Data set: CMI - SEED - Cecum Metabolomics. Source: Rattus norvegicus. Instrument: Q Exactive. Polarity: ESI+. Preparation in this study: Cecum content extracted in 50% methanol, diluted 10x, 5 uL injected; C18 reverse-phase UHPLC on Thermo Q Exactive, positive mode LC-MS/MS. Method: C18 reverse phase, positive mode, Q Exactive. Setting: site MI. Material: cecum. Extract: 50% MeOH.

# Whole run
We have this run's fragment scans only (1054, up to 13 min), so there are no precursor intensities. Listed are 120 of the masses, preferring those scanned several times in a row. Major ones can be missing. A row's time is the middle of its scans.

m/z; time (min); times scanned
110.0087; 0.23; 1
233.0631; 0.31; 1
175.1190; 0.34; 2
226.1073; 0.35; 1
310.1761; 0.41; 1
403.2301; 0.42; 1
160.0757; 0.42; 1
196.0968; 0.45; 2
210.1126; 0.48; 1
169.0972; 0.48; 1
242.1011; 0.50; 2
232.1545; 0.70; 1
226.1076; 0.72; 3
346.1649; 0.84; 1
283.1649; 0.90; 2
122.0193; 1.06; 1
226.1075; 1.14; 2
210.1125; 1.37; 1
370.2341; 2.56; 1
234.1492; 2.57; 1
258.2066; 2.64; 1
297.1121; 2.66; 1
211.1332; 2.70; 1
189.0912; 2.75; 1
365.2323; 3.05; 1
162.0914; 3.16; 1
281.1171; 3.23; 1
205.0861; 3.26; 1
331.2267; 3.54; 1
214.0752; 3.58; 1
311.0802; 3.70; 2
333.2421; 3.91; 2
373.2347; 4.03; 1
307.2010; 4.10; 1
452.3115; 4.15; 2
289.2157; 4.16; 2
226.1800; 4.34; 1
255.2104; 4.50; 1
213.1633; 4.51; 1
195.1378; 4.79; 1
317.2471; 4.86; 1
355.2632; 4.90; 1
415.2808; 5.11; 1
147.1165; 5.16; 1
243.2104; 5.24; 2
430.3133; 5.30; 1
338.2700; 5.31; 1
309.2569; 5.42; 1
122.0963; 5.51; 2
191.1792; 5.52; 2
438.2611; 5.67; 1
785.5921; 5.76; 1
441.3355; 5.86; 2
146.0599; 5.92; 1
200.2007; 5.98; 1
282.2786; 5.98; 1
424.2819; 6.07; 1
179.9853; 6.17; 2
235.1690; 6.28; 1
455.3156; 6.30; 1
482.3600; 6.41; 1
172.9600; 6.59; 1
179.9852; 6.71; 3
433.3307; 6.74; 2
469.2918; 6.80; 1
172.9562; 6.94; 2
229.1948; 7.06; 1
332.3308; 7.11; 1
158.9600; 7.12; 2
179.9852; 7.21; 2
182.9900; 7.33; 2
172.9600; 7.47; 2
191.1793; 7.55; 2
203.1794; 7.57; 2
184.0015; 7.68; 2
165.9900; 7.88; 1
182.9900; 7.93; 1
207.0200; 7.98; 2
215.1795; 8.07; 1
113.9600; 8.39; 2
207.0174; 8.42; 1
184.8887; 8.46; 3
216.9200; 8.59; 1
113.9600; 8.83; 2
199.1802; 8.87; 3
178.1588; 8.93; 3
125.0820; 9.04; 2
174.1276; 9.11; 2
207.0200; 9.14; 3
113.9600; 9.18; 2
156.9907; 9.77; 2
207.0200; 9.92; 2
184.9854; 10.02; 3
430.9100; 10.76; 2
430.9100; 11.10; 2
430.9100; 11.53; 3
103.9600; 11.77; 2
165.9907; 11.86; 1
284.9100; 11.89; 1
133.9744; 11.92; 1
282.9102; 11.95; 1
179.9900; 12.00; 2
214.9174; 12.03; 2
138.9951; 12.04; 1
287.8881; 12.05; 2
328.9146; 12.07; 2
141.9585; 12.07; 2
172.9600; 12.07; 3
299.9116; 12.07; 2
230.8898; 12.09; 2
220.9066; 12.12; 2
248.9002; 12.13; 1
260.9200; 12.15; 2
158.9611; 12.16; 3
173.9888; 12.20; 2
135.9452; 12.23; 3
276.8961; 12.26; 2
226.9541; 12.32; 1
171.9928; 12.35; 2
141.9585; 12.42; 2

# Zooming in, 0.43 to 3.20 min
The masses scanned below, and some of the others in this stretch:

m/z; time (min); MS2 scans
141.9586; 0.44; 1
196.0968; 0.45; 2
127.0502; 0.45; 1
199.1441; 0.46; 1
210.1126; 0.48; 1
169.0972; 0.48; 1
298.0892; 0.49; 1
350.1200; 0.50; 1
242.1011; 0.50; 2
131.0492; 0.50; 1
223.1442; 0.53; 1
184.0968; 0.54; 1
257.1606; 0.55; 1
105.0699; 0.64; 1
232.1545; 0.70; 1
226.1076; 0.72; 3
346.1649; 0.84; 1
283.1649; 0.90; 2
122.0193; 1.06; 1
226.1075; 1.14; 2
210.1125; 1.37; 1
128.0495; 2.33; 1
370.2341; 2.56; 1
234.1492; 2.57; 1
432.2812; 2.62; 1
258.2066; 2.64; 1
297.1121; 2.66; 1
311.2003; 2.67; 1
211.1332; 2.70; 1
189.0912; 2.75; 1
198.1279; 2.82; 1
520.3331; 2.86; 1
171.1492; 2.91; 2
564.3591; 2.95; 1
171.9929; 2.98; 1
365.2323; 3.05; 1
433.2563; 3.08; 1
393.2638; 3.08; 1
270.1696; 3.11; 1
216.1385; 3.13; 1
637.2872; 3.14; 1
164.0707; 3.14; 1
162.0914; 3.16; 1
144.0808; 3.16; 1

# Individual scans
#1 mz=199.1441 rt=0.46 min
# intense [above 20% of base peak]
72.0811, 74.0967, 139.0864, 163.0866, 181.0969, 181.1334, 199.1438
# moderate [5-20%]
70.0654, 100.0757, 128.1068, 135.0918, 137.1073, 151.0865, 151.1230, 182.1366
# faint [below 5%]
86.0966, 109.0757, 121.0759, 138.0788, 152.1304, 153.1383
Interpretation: Ion C10H19N2O2+, likely [M+H]+ of C10H18N2O2; structure open. (p = 0.83).
Assigned peaks:
70.0654 C4H8N+
72.0811 C4H10N+
74.0967 C4H12N+
86.0966 C5H12N+
100.0757 C5H10NO+
128.1068 C7H14NO+
135.0918 C8H11N2+
137.1073 C8H13N2+
139.0864 C7H11N2O+
151.0865 C8H11N2O+
151.1230 C9H15N2+
181.1334 C10H17N2O+
199.1438 C10H19N2O2+ precursor

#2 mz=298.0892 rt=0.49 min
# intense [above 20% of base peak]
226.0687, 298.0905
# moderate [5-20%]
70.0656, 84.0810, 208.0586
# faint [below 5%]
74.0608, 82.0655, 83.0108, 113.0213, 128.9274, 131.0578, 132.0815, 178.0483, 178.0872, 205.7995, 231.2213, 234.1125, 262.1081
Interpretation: Ion C11H17NNaO7+, likely [M+Na]+ of C11H17NO7; structure open. (p = 0.91).
Assigned peaks:
70.0656 C4H8N+
74.0608 C3H8NO+
82.0655 C5H8N+
83.0108 C2H4NaO2+
84.0810 C5H10N+
113.0213 C3H6NaO3+
132.0815 C9H10N+
178.0483 C7H9NNaO3+
178.0872 C10H12NO2+
208.0586 C8H11NNaO4+
226.0687 C8H13NNaO5+
298.0905 C11H17NNaO7+ precursor
Possible structures for C11H17NO7 [M+Na]+ (probability):
48% CC(O)=NC1C2OCC(O2)C(O)C1OC(C)C(=O)O
5% CC(=O)NC1C2COC(O2)C(O)C1OC(C)C(=O)O
47% something else

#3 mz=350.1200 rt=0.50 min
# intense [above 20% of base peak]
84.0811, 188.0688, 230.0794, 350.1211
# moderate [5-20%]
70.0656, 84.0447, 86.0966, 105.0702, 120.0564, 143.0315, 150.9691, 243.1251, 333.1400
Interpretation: Ion C15H21NNaO7+, likely [M+Na]+ of C15H21NO7; structure open. (p = 0.96).
Assigned peaks:
70.0656 C4H8N+
84.0447 C4H6NO+
84.0811 C5H10N+
86.0966 C5H12N+
105.0702 C8H9+
120.0564 C8H8O+•
143.0315 C4H8NaO4+
188.0688 C9H11NNaO2+
230.0794 C11H13NNaO3+
350.1211 C15H21NNaO7+ precursor

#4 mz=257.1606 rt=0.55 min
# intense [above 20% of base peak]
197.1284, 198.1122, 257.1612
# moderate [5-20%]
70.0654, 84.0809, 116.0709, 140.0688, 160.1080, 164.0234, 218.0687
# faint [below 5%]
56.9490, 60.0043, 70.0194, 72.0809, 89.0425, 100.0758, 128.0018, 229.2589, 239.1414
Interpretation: Ion C11H21N4O3+, likely [M+H]+ of C11H20N4O3; structure open. (p = 0.94). Likely class: Carboxylic acids and derivatives.
Assigned peaks:
70.0654 C4H8N+
72.0809 C4H10N+
84.0809 C5H10N+
100.0758 C5H10NO+
116.0709 C5H10NO2+
160.1080 C6H14N3O2+
197.1284 C10H17N2O2+
198.1122 C10H16NO3+
257.1612 C11H21N4O3+ precursor
Possible structures for C11H20N4O3 [M+H]+ (probability):
20% N=C(N)NCCCCC(=O)N1CCCC1C(=O)O (in silico)
80% something else

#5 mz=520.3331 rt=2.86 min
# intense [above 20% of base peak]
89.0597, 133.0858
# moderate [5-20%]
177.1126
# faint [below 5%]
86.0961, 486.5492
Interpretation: [M+NH4]+ of C22H46O12, probably undecaethylene glycol, OCCOCCOCCOCCOCCOCCOCCOCCOCCOCCOCCO. (p = 0.89). Likely class: Organooxygen compounds.
Assigned peaks:
89.0597 C4H9O2+ (*CCOCCO)
133.0858 C6H13O3+ (*CCOCCOCCO)
177.1126 C8H17O4+ (*CCOCCOCCOCCO)
Possible structures for C22H46O12 [M+NH4]+ (probability):
89% undecaethylene glycol, OCCOCCOCCOCCOCCOCCOCCOCCOCCOCCOCCO
11% something else

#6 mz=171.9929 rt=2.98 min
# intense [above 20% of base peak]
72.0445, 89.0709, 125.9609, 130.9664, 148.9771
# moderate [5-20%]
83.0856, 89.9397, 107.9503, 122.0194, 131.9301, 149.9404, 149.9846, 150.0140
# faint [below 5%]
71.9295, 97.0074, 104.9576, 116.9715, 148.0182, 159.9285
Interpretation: Reads as inorganic or metal-containing ion. (p = 0.80)

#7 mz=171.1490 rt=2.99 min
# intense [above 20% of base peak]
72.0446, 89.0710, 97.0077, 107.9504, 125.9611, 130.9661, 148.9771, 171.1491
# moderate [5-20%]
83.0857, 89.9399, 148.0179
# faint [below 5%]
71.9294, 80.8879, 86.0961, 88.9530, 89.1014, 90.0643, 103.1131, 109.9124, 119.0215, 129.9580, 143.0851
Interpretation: Tentative composition C9H19N2O+.

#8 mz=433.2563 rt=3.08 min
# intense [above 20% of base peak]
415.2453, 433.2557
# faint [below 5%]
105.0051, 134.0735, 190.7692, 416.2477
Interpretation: Tentative composition C23H38NaO6+. (p = 0.90).
Assigned peaks:
415.2453 C23H36NaO5+
433.2557 C23H38NaO6+ precursor

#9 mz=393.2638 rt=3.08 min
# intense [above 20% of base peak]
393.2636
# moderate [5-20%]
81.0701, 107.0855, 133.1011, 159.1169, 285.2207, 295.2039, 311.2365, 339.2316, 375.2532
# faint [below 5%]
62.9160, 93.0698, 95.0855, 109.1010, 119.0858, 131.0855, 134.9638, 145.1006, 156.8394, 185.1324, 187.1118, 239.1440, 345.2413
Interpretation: Tentative composition C23H37O5+. (p = 0.76).
Assigned peaks:
81.0701 C6H9+
93.0698 C7H9+
95.0855 C7H11+
107.0855 C8H11+
109.1010 C8H13+
119.0858 C9H11+
131.0855 C10H11+
133.1011 C10H13+
145.1006 C11H13+
159.1169 C12H15+
185.1324 C14H17+
187.1118 C13H15O+
285.2207 C20H29O+
311.2365 C22H31O+
339.2316 C23H31O2+
345.2413 C22H33O3+
375.2532 C23H35O4+
393.2636 C23H37O5+ precursor
Possible structures for C23H36O5 [M+H]+ (probability):
13% 20,22-dihydrodigoxigenin, CC12CCC(O)CC1CCC1C2CC(O)C2(C)C(C3COC(=O)C3)CCC12O
7% CC12CCCCC1C(O)CC1C2CCC2(C)C1CC13OCCOC12OCCO3
4% CC12CCCCC1CC(O)C1C2CCC23C4OCCOC2(CCC13)OCCO4
4% CC12CCCCC1C(O)CC1C2CCC23C4OCCOC2(CCC13)OCCO4
72% something else

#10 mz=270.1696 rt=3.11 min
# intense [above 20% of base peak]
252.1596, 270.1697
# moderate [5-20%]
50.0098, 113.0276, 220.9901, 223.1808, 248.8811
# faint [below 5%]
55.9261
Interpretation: Tentative composition C14H24NO4+. (p = 0.66).
Assigned peaks:
252.1596 C14H22NO3+
270.1697 C14H24NO4+ precursor

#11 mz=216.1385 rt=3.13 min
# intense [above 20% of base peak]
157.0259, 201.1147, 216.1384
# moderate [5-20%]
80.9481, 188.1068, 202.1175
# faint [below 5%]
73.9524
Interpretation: Ion C14H18NO+, likely [M+H]+ of C14H17NO; structure open. (p = 0.78).
Assigned peaks:
188.1068 C12H14NO+
201.1147 C13H15NO+•
216.1384 C14H18NO+ precursor

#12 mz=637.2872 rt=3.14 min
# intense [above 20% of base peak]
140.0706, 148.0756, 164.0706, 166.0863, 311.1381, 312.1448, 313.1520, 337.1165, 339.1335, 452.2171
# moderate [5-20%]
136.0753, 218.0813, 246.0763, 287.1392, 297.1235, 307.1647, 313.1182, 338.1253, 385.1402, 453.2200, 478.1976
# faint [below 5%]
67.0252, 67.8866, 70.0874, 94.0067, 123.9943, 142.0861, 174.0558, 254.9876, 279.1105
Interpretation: Tentative composition C33H41N4O9+. A better scan would help confirm this. (p = 0.70).
Assigned peaks:
136.0753 C8H10NO+
140.0706 C7H10NO2+
148.0756 C9H10NO+
164.0706 C9H10NO2+
166.0863 C9H12NO2+
174.0558 C10H8NO2+
218.0813 C12H12NO3+
246.0763 C13H12NO4+
287.1392 C16H19N2O3+
297.1235 C17H17N2O3+
307.1647 C16H23N2O4+
311.1381 C18H19N2O3+
312.1448 C15H22NO6+
313.1182 C17H17N2O4+
313.1520 C15H23NO6+•
337.1165 C16H19NO7+•
338.1253 C19H18N2O4+•
339.1335 C19H19N2O4+
385.1402 C20H21N2O6+
452.2171 C25H30N3O5+
478.1976 C26H28N3O6+

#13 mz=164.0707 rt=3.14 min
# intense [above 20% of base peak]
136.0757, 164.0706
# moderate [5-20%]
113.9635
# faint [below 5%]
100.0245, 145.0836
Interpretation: Ion formula C9H10NO2+; adduct and structure open. A better scan would help confirm this. (p = 0.98).
Assigned peaks:
136.0757 C8H10NO+
164.0706 C9H10NO2+ precursor
Possible structures for C9H11NO3 [M+H-H2O]+ (probability):
27% Tyrosine, NC(Cc1ccc(O)cc1)C(=O)O
73% something else

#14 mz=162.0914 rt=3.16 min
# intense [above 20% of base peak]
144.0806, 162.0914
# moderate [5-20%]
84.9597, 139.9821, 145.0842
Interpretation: [M+H]+ of C10H11NO, probably Indole-3-ethanol, OCCc1c[nH]c2ccccc12. (p = 0.73). Likely class: Indoles and derivatives.
Assigned peaks:
144.0806 C10H10N+
162.0914 C10H12NO+ precursor
Possible structures for C10H11NO [M+H]+ (probability):
73% Indole-3-ethanol, OCCc1c[nH]c2ccccc12
27% something else

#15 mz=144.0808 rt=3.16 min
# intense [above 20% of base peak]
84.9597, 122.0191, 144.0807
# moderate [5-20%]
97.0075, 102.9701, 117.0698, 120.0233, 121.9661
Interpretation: Appears at about the same time as scan 14, and the two masses fit one molecule, C10H11NO, as [M+H]+ there and [M+H-H2O]+ here. So this ion is probably C10H10N+.

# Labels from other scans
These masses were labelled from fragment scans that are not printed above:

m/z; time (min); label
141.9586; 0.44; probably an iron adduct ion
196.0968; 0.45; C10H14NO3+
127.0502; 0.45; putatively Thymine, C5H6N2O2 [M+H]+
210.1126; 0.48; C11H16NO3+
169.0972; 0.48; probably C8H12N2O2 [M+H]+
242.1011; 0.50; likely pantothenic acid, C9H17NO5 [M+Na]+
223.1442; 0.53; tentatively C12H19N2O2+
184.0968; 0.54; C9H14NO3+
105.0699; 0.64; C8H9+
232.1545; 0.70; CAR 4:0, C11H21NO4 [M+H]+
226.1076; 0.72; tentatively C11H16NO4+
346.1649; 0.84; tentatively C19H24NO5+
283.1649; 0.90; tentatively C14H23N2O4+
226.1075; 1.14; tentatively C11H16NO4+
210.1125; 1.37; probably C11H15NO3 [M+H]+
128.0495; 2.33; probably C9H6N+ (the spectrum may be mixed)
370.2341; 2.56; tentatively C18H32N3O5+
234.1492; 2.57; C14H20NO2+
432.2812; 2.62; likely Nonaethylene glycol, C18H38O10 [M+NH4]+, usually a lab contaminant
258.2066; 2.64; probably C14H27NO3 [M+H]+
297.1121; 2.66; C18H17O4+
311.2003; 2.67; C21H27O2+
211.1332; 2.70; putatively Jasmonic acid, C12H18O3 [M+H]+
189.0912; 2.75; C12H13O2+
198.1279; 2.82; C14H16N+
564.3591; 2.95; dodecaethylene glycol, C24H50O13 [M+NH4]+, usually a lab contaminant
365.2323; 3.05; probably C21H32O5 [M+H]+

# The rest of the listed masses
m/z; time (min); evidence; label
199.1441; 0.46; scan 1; probably C10H18N2O2 [M+H]+
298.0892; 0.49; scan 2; probably C11H17NO7 [M+Na]+
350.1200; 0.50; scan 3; probably C15H21NO7 [M+Na]+
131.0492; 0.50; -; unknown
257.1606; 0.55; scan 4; probably C11H20N4O3 [M+H]+
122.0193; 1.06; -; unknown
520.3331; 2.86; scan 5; likely undecaethylene glycol, C22H46O12 [M+NH4]+, usually a lab contaminant
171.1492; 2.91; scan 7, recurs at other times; tentatively C9H19N2O+ (perhaps background, or a peak's tail)
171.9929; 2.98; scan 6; probably an inorganic or metal-containing ion
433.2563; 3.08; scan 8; tentatively C23H38NaO6+
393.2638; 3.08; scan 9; tentatively C23H37O5+
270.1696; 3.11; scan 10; tentatively C14H24NO4+
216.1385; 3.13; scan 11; probably C14H17NO [M+H]+
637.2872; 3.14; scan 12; tentatively C33H41N4O9+
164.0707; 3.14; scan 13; probably C9H10NO2+
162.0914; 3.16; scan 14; likely Indole-3-ethanol, C10H11NO [M+H]+
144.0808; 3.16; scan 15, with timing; probably [M+H-H2O]+ of the molecule that gives 162.0914 (likely Indole-3-ethanol)

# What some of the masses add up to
- At 3.16 min, 2 masses probably come from one molecule, likely Indole-3-ethanol (C10H11NO): 162.0914 [M+H]+ and 144.0808 [M+H-H2O]+.